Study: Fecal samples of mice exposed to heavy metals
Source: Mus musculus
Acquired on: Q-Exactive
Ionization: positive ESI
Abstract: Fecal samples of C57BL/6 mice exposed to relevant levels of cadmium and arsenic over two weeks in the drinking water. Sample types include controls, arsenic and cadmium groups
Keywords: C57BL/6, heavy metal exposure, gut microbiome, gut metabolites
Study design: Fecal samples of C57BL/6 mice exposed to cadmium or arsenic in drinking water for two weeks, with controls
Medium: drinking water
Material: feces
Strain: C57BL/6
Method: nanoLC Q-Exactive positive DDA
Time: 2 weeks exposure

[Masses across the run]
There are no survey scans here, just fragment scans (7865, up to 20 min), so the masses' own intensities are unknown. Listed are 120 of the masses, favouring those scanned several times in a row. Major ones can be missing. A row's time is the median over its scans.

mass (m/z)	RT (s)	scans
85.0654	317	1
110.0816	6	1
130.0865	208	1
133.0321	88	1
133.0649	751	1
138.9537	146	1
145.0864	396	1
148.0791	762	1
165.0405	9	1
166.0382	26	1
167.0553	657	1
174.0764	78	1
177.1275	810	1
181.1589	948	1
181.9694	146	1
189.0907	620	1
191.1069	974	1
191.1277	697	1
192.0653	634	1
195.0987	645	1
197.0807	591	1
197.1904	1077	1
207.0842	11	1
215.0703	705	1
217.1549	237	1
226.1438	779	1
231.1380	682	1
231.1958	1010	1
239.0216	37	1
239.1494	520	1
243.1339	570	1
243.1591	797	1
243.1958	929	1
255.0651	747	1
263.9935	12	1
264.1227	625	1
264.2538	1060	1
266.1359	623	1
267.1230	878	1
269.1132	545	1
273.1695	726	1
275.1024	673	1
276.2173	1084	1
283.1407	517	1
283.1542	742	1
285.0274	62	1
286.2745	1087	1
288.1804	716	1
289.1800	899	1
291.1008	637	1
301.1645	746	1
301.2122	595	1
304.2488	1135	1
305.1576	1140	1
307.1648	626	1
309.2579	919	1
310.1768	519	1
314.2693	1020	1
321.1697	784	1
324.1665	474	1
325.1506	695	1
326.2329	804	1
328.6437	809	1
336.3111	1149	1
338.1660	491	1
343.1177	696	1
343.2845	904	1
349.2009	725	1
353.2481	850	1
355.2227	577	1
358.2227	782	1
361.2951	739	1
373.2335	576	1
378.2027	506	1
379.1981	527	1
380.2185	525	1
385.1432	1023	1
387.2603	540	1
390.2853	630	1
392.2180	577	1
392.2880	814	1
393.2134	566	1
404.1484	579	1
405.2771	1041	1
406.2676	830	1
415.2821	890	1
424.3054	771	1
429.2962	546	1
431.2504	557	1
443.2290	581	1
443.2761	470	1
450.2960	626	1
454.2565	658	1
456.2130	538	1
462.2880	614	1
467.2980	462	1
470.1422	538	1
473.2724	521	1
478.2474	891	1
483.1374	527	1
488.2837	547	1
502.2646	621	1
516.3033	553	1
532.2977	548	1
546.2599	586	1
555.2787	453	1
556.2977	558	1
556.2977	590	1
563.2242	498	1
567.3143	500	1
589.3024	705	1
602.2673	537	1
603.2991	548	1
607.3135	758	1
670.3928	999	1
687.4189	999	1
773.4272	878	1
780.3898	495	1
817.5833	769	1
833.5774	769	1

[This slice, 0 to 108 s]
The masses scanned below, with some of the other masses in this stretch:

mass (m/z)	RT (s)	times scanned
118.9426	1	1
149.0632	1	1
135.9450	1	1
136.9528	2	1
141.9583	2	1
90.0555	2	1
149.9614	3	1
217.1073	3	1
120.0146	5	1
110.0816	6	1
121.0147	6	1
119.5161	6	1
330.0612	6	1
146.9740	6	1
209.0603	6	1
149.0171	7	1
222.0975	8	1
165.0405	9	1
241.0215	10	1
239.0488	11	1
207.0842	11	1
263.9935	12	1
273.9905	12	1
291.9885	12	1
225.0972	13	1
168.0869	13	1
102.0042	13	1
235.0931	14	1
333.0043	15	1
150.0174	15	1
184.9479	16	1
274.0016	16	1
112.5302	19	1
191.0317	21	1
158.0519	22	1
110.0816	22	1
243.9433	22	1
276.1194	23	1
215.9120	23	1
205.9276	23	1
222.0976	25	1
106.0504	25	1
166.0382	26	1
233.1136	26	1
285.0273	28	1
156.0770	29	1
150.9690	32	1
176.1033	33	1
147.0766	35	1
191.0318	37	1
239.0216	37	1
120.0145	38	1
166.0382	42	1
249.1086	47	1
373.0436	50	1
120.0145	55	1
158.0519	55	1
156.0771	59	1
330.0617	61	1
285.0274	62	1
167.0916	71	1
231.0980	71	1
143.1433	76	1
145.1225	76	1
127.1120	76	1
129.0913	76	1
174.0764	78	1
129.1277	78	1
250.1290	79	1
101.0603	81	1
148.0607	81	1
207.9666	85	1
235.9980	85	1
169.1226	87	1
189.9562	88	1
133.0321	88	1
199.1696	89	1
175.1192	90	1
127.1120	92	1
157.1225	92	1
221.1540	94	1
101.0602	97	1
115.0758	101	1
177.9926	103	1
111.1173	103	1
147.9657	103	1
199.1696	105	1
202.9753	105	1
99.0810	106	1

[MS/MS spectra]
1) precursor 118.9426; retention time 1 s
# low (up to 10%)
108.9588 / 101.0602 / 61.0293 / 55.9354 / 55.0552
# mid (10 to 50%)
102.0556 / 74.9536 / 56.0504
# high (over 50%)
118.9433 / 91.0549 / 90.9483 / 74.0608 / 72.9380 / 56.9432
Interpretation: Likely iron adduct ion: FeCH3O3+.

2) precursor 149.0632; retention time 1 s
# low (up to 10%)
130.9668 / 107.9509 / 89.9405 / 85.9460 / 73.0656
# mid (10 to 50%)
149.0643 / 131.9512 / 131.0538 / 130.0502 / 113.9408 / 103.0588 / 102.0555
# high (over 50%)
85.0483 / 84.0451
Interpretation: Ion formula C5H10NO4+; adduct and structure open. The selected precursor is its M+1 isotope peak.

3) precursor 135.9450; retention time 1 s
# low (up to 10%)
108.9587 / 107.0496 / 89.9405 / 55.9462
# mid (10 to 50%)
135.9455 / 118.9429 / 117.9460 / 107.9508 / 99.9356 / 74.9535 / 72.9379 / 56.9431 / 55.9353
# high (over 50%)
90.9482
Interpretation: Reads as inorganic or metal-containing ion.

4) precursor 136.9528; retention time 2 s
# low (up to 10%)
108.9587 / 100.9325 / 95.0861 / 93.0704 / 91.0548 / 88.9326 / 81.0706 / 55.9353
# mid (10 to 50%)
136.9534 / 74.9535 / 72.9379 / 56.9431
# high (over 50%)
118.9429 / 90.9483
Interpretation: Reads as inorganic or metal-containing ion.

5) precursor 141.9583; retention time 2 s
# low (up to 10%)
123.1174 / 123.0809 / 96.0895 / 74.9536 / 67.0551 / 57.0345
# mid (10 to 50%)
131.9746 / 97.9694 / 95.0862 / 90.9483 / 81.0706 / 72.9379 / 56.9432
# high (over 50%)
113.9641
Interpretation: Likely iron adduct ion: FeC3H4NO2+.

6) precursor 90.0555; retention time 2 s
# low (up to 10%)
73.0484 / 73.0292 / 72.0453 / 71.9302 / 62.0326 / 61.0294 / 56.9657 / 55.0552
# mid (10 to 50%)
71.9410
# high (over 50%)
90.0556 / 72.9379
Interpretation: Ion formula C3H8NO2+; adduct and structure open. Possibly formed in the source. Much of the strong signal is not assigned to this ion.

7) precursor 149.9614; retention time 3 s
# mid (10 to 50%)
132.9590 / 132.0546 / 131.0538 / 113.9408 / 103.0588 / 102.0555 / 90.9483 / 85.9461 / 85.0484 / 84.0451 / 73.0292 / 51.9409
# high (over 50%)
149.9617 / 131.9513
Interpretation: Reads as inorganic or metal-containing ion. A better scan would help confirm this.

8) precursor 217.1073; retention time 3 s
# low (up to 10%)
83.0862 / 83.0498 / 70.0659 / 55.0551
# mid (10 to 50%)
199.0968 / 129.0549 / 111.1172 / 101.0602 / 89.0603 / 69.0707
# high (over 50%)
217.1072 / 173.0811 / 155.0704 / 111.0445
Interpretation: Tentatively Lactone G (AA-DEG), O=C1CCCCC(=O)OCCOCCO1 (C10H16O5, [M+H]+).
Possible structures (probability): Lactone G (AA-DEG), O=C1CCCCC(=O)OCCOCCO1 as [M+H]+: 66%; bis(2-hydroxyethyl) hexanedioate, O=C(CCCCC(=O)OCCO)OCCO as [M+H-H2O]+: 7%; 6-[2-(2-hydroxyethoxy)ethoxy]-6-oxohexanoic acid, O=C(O)CCCCC(=O)OCCOCCO as [M+H-H2O]+: 6%; something else: 21%
Peak formulas, by exact mass: 55.0551 C4H7+; 69.0707 C5H9+; 83.0498 C5H7O+; 89.0603 C4H9O2+; 101.0602 C5H9O2+; 111.0445 C6H7O2+; 111.1172 C8H15+; 129.0549 C6H9O3+ (C4H8O2 lost); 155.0704 C8H11O3+ (C2H6O2 lost); 173.0811 C8H13O4+ (C2H4O lost); 199.0968 C10H15O4+ (H2O lost); 217.1072 C10H17O5+ (precursor)

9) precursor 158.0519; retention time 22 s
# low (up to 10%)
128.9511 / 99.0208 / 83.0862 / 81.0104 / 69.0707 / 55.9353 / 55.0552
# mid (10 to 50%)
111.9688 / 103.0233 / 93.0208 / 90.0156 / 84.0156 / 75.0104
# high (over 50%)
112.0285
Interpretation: Low-mass fragments fit 83.0862 C6H11+.

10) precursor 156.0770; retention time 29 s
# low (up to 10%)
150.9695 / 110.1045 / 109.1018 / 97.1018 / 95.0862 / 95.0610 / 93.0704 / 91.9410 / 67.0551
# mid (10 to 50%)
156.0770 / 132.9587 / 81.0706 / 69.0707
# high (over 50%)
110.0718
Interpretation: Tentatively histidine, NC(Cc1c[nH]cn1)C(=O)O or a related isomer (C6H9N3O2, [M+H]+).
Possible structures for C6H9N3O2 [M+H]+ (probability): histidine, NC(Cc1c[nH]cn1)C(=O)O: 23%; something else: 77%
Peak formulas, by exact mass: 67.0551 C5H7+ (CH3N3O2 lost); 69.0707 C5H9+ (CHN3O2 lost); 95.0610 C5H7N2+ (CH3NO2 lost); 110.0718 C5H8N3+ (CH2O2 lost); 156.0770 C6H10N3O2+ (precursor)

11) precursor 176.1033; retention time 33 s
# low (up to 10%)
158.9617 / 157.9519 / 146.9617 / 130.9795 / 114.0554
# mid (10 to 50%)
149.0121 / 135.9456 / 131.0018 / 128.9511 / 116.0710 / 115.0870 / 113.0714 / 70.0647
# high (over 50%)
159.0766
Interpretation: Likely formula C6H13N3O3 ([M+H]+, ion C6H14N3O3+). Likely class: Carboxylic acids and derivatives. A better scan would help confirm this.
Possible structures for C6H13N3O3 [M+H]+ (probability): Citrulline, NC(=O)NCCCC(N)C(=O)O: 23%; something else: 77%
Peak formulas, by exact mass: 70.0647 C4H8N+; 113.0714 C5H9N2O+ (CH5NO2 lost); 114.0554 C5H8NO2+ (CH6N2O lost); 115.0870 C5H11N2O+ (CH3NO2 lost); 116.0710 C5H10NO2+ (CH4N2O lost); 159.0766 C6H11N2O3+ (NH3 lost)

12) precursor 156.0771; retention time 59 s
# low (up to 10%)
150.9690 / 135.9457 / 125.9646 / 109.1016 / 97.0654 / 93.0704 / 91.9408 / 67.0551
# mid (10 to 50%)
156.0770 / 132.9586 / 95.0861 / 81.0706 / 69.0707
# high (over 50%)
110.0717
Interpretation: Tentatively histidine, NC(Cc1c[nH]cn1)C(=O)O (C6H9N3O2, [M+H]+).
Possible structures for C6H9N3O2 [M+H]+ (probability): histidine, NC(Cc1c[nH]cn1)C(=O)O: 65%; something else: 35%
Peak formulas, by exact mass: 67.0551 C5H7+ (CH3N3O2 lost); 69.0707 C5H9+ (CHN3O2 lost); 110.0717 C5H8N3+ (CH2O2 lost); 156.0770 C6H10N3O2+ (precursor)

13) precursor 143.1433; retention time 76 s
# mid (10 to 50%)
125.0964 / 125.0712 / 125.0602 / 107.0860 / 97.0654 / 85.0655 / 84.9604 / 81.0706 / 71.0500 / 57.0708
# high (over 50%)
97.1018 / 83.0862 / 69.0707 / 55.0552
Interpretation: Likely formula C9H18O ([M+H]+, ion C9H19O+).
Peak formulas, by exact mass: 55.0552 C4H7+ (C5H12O lost); 57.0708 C4H9+ (C5H10O lost); 69.0707 C5H9+ (C4H10O lost); 71.0500 C4H7O+ (C5H12 lost); 81.0706 C6H9+; 83.0862 C6H11+ (C3H8O lost); 85.0655 C5H9O+ (C4H10 lost); 97.1018 C7H13+ (C2H6O lost)

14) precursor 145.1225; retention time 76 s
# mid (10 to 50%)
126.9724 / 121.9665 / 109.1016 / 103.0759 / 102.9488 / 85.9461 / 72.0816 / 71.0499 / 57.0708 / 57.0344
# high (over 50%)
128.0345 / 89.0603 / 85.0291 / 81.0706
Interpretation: Ion formula C8H17O2+; adduct and structure open.
Peak formulas, by exact mass: 57.0344 C3H5O+ (C5H12O lost); 57.0708 C4H9+ (C4H8O2 lost); 71.0499 C4H7O+ (C4H10O lost); 81.0706 C6H9+; 103.0759 C5H11O2+ (C3H6 lost); 109.1016 C8H13+ (2 H2O lost)

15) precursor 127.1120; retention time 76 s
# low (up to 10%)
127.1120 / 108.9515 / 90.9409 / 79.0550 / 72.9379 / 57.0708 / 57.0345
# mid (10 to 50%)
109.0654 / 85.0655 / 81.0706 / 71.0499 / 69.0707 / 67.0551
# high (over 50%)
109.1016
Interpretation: Ion formula C8H15O+; adduct and structure open.
Peak formulas, by exact mass: 57.0345 C3H5O+ (C5H10 lost); 57.0708 C4H9+ (C4H6O lost); 67.0551 C5H7+ (C3H8O lost); 69.0707 C5H9+ (C3H6O lost); 71.0499 C4H7O+ (C4H8 lost); 79.0550 C6H7+; 81.0706 C6H9+ (C2H6O lost); 85.0655 C5H9O+ (C3H6 lost); 109.1016 C8H13+ (H2O lost); 127.1120 C8H15O+ (precursor)

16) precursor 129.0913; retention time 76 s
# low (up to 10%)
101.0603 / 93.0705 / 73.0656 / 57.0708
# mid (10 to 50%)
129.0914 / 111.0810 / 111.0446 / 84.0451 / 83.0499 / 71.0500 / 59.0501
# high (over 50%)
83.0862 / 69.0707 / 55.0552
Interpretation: Likely formula C7H12O2 ([M+H]+, ion C7H13O2+).
Peak formulas, by exact mass: 55.0552 C4H7+ (C3H6O2 lost); 57.0708 C4H9+ (C3H4O2 lost); 59.0501 C3H7O+ (C4H6O lost); 69.0707 C5H9+ (C2H4O2 lost); 71.0500 C4H7O+ (C3H6O lost); 73.0656 C4H9O+ (C3H4O lost); 83.0499 C5H7O+ (C2H6O lost); 83.0862 C6H11+ (CH2O2 lost); 93.0705 C7H9+ (2 H2O lost); 101.0603 C5H9O2+ (C2H4 lost); 111.0810 C7H11O+ (H2O lost); 129.0914 C7H13O2+ (precursor)

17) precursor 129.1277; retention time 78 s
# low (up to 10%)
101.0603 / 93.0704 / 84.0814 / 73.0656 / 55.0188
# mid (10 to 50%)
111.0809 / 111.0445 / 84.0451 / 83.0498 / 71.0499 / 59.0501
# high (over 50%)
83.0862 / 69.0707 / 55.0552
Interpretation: Likely formula C8H16O ([M+H]+, ion C8H17O+).
Possible structures for C8H16O [M+H]+ (probability): 1-Octen-3-ol, C=CC(O)CCCCC: 11%; 3,4-dimethylhexanal, CCC(C)C(C)CC=O: 3%; something else: 86%
Peak formulas, by exact mass: 55.0552 C4H7+ (C4H10O lost); 59.0501 C3H7O+ (C5H10 lost); 69.0707 C5H9+ (C3H8O lost); 71.0499 C4H7O+ (C4H10 lost); 73.0656 C4H9O+ (C4H8 lost); 83.0862 C6H11+ (C2H6O lost)

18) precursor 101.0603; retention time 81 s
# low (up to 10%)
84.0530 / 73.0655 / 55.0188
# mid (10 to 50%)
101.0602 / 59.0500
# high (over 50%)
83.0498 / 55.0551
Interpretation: Ion formula C5H9O2+; adduct and structure open. Likely class: Lactones. Possibly formed in the source.
Peak formulas, by exact mass: 55.0551 C4H7+ (CH2O2 lost); 59.0500 C3H7O+ (C2H2O lost); 83.0498 C5H7O+ (H2O lost); 101.0602 C5H9O2+ (precursor)

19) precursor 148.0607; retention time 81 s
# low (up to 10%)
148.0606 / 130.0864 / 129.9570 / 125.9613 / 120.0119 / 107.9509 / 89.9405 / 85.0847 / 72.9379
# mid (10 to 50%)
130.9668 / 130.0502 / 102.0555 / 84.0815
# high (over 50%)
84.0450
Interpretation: glutamic acid, NC(CCC(=O)O)C(=O)O; C5H9NO4, [M+H]+. No standard was run. Likely class: Carboxylic acids and derivatives.
Possible structures for C5H9NO4 [M+H]+ (probability): glutamic acid, NC(CCC(=O)O)C(=O)O: 92%; something else: 8%
Peak formulas, by exact mass: 84.0450 C4H6NO+ (CH2O2 + H2O lost); 102.0555 C4H8NO2+ (CH2O2 lost); 130.0502 C5H8NO3+ (H2O lost); 148.0606 C5H10NO4+ (precursor)

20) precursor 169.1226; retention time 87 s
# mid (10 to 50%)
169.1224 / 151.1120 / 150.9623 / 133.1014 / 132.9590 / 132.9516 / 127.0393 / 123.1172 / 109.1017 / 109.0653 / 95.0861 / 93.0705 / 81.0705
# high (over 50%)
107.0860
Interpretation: Likely formula C10H16O2 ([M+H]+, ion C10H17O2+).
Peak formulas, by exact mass: 81.0705 C6H9+ (C4H8O2 lost); 93.0705 C7H9+ (C3H8O2 lost); 95.0861 C7H11+ (C3H6O2 lost); 107.0860 C8H11+ (C2H6O2 lost); 109.0653 C7H9O+ (C3H8O lost); 109.1017 C8H13+ (C2H4O2 lost); 123.1172 C9H15+ (CH2O2 lost); 133.1014 C10H13+ (2 H2O lost); 151.1120 C10H15O+ (H2O lost); 169.1224 C10H17O2+ (precursor)

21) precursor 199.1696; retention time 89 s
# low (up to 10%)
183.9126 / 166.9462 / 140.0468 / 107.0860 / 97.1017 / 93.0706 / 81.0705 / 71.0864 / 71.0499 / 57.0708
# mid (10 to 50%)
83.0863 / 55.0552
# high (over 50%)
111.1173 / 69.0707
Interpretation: Ion formula C12H23O2+; adduct and structure open.
Peak formulas, by exact mass: 55.0552 C4H7+; 57.0708 C4H9+; 69.0707 C5H9+; 71.0499 C4H7O+; 71.0864 C5H11+; 81.0705 C6H9+; 83.0863 C6H11+; 93.0706 C7H9+; 97.1017 C7H13+; 107.0860 C8H11+; 111.1173 C8H15+ (C4H8O2 lost)

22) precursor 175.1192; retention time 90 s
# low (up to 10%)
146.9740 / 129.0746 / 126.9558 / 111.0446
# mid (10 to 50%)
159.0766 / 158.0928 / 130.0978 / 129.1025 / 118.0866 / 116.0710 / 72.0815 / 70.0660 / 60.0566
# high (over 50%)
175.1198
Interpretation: [M+H]+ of C6H14N4O2. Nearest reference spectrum Arginine, N=C(N)NCCCC(N)C(=O)O; the fit is partial, so an isomer is as likely.
Peak formulas, by exact mass: 70.0660 C4H8N+; 72.0815 C4H10N+; 116.0710 C5H10NO2+ (CH5N3 lost); 130.0978 C5H12N3O+ (CH3NO lost); 158.0928 C6H12N3O2+ (NH3 lost); 175.1198 C6H15N4O2+ (precursor)

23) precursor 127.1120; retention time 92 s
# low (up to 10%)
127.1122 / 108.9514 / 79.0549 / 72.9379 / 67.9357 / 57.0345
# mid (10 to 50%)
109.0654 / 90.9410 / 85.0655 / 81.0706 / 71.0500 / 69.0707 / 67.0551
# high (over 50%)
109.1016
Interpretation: Ion formula C8H15O+; adduct and structure open.
Peak formulas, by exact mass: 57.0345 C3H5O+ (C5H10 lost); 67.0551 C5H7+ (C3H8O lost); 69.0707 C5H9+ (C3H6O lost); 71.0500 C4H7O+ (C4H8 lost); 79.0549 C6H7+; 81.0706 C6H9+ (C2H6O lost); 85.0655 C5H9O+ (C3H6 lost); 109.1016 C8H13+ (H2O lost); 127.1122 C8H15O+ (precursor)

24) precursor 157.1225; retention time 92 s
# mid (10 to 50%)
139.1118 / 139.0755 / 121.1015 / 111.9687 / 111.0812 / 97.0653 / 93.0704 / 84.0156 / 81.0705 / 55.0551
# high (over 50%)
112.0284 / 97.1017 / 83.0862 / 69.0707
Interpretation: Likely formula C9H16O2 ([M+H]+, ion C9H17O2+).
Possible structures for C9H16O2 [M+H]+ (probability): Hept-trans-2-en-1-yl acetate, CCCCC=CCOC(C)=O: 6%; hex-2-en-1-yl propanoate, CCCC=CCOC(=O)CC: 5%; Delta-nonalactone, CCCCC1CCCC(=O)O1: 5%; Allyl hexanoate, C=CCOC(=O)CCCCC: 3%; something else: 81%
Peak formulas, by exact mass: 55.0551 C4H7+; 69.0707 C5H9+ (C4H8O2 lost); 81.0705 C6H9+ (C3H8O2 lost); 83.0862 C6H11+ (C3H6O2 lost); 93.0704 C7H9+; 97.0653 C6H9O+ (C3H8O lost); 97.1017 C7H13+ (C2H4O2 lost); 111.0812 C7H11O+ (C2H6O lost); 121.1015 C9H13+ (2 H2O lost); 139.1118 C9H15O+ (H2O lost)

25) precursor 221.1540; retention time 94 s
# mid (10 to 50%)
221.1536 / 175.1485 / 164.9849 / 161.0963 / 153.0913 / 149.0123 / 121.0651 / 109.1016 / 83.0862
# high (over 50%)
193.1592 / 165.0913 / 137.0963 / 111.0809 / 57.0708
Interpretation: Ion formula C14H21O2+; adduct and structure open.
Peak formulas, by exact mass: 57.0708 C4H9+; 83.0862 C6H11+; 109.1016 C8H13+; 111.0809 C7H11O+; 121.0651 C8H9O+; 137.0963 C9H13O+ (C5H8O lost); 153.0913 C9H13O2+ (C5H8 lost); 161.0963 C11H13O+ (C3H8O lost); 165.0913 C10H13O2+ (C4H8 lost); 175.1485 C13H19+ (CH2O2 lost); 193.1592 C13H21O+ (CO lost); 221.1536 C14H21O2+ (precursor)

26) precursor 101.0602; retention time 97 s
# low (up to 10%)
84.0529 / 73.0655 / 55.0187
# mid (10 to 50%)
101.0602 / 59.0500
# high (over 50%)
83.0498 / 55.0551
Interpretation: Ion formula C5H9O2+; adduct and structure open. Likely class: Lactones. Possibly formed in the source.
Peak formulas, by exact mass: 55.0551 C4H7+ (CH2O2 lost); 59.0500 C3H7O+ (C2H2O lost); 83.0498 C5H7O+ (H2O lost); 101.0602 C5H9O2+ (precursor)

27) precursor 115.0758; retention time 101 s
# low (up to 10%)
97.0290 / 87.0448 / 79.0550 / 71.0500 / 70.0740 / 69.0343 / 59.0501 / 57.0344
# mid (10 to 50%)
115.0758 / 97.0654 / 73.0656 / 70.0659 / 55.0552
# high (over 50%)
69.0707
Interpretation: Mass differences fit H2O to 97.0654, C2H2O to 73.0656, CH2O2 to 69.0707, C2H4O2 to 55.0552. Low-mass fragments fit 97.0654 C6H9O+, 73.0656 C4H9O+, 70.0659 C4H8N+, 69.0707 C5H9+, 59.0501 C3H7O+, 55.0552 C4H7+.

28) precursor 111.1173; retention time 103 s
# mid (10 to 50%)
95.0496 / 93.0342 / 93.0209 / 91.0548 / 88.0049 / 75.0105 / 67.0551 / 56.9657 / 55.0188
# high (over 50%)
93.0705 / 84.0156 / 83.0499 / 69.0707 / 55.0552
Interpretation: Ion formula probably C8H15+.

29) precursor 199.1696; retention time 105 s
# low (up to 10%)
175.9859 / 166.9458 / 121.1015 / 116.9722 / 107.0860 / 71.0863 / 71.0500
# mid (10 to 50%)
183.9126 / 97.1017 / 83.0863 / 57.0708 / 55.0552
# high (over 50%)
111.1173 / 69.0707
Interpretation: Ion formula C12H23O2+; adduct and structure open.
Peak formulas, by exact mass: 55.0552 C4H7+; 57.0708 C4H9+; 69.0707 C5H9+; 71.0500 C4H7O+; 71.0863 C5H11+; 83.0863 C6H11+; 97.1017 C7H13+; 107.0860 C8H11+; 111.1173 C8H15+ (C4H8O2 lost); 121.1015 C9H13+

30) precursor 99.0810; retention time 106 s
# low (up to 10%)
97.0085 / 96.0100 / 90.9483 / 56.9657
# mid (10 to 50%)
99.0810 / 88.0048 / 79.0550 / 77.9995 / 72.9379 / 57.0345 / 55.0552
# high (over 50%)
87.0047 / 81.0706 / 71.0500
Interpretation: Ion formula C6H11O+; adduct and structure open.
Peak formulas, by exact mass: 55.0552 C4H7+ (C2H4O lost); 57.0345 C3H5O+ (C3H6 lost); 71.0500 C4H7O+ (C2H4 lost); 81.0706 C6H9+ (H2O lost); 99.0810 C6H11O+ (precursor)

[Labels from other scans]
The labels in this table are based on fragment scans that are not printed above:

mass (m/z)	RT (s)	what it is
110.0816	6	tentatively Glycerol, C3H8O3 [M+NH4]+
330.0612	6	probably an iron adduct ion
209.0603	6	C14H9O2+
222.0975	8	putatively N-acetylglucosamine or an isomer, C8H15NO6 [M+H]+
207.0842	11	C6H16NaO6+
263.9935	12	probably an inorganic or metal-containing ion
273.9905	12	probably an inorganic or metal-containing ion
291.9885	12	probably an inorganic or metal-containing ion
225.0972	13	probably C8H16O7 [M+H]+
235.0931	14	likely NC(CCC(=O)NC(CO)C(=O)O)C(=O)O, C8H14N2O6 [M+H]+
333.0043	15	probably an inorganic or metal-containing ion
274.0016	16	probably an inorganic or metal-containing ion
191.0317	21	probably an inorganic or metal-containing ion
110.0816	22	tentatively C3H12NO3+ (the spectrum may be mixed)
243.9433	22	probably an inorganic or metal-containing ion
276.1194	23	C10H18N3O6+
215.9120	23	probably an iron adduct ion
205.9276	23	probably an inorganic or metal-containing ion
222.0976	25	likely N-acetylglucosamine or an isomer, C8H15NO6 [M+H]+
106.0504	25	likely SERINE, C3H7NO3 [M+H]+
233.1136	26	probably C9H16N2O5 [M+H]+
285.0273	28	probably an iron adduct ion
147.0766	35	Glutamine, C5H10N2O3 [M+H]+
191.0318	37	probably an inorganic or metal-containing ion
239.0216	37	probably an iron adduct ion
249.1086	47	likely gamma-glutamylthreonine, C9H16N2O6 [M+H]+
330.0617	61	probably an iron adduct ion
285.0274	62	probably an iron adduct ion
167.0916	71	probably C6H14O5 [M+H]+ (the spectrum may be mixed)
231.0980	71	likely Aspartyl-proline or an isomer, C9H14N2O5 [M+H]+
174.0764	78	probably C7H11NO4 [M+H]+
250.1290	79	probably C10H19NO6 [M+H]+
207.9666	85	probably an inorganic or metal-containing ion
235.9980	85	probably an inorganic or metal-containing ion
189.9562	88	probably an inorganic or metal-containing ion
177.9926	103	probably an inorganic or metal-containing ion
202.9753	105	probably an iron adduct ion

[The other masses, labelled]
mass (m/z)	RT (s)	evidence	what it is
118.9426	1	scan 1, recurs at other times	probably an iron adduct ion (perhaps background, or a peak's tail)
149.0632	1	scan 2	perhaps an isotope peak of C5H10NO4+
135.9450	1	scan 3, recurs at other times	probably an inorganic or metal-containing ion (perhaps background, or a peak's tail)
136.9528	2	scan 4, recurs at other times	probably an inorganic or metal-containing ion (perhaps background, or a peak's tail)
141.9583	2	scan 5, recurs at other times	probably an iron adduct ion (perhaps background, or a peak's tail)
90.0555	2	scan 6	probably C3H8NO2+ (the spectrum may be mixed)
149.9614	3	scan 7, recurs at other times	probably an inorganic or metal-containing ion (perhaps background, or a peak's tail)
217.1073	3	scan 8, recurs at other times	tentatively Lactone G (AA-DEG), C10H16O5 [M+H]+, usually a lab contaminant (perhaps background, or a peak's tail)
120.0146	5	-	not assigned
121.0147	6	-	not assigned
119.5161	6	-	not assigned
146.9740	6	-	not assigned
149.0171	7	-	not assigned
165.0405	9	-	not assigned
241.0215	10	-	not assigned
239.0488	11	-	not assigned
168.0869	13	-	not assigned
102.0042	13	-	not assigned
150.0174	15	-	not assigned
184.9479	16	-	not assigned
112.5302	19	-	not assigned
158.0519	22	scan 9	not assigned
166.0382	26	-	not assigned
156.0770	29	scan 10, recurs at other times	tentatively histidine or an isomer, C6H9N3O2 [M+H]+ (perhaps background, or a peak's tail)
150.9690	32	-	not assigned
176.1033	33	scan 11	probably C6H13N3O3 [M+H]+
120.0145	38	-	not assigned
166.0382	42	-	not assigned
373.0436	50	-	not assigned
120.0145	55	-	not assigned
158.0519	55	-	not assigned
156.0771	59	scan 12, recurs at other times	tentatively histidine, C6H9N3O2 [M+H]+ (perhaps background, or a peak's tail)
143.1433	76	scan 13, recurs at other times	probably C9H18O [M+H]+ (perhaps background, or a peak's tail)
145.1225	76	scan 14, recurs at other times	C8H17O2+ (perhaps background, or a peak's tail)
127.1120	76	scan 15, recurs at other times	C8H15O+ (perhaps background, or a peak's tail)
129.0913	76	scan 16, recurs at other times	probably C7H12O2 [M+H]+ (perhaps background, or a peak's tail)
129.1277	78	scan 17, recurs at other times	probably C8H16O [M+H]+ (perhaps background, or a peak's tail)
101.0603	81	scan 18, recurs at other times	C5H9O2+ (perhaps background, or a peak's tail)
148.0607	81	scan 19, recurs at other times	glutamic acid, C5H9NO4 [M+H]+ (perhaps background, or a peak's tail)
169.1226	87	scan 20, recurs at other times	probably C10H16O2 [M+H]+ (perhaps background, or a peak's tail)
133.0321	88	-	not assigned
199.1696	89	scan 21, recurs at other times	C12H23O2+ (perhaps background, or a peak's tail)
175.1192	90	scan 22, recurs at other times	tentatively Arginine or an isomer, C6H14N4O2 [M+H]+ (perhaps background, or a peak's tail)
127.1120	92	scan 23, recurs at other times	C8H15O+ (perhaps background, or a peak's tail)
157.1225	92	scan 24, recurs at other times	probably C9H16O2 [M+H]+ (perhaps background, or a peak's tail)
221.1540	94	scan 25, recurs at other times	C14H21O2+ (perhaps background, or a peak's tail)
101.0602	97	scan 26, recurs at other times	C5H9O2+ (perhaps background, or a peak's tail)
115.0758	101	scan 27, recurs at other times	not assigned (perhaps background, or a peak's tail)
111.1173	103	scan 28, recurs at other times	tentatively C8H15+ (perhaps background, or a peak's tail)
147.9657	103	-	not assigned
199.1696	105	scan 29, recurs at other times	C12H23O2+ (perhaps background, or a peak's tail)
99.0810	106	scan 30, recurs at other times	C6H11O+ (perhaps background, or a peak's tail)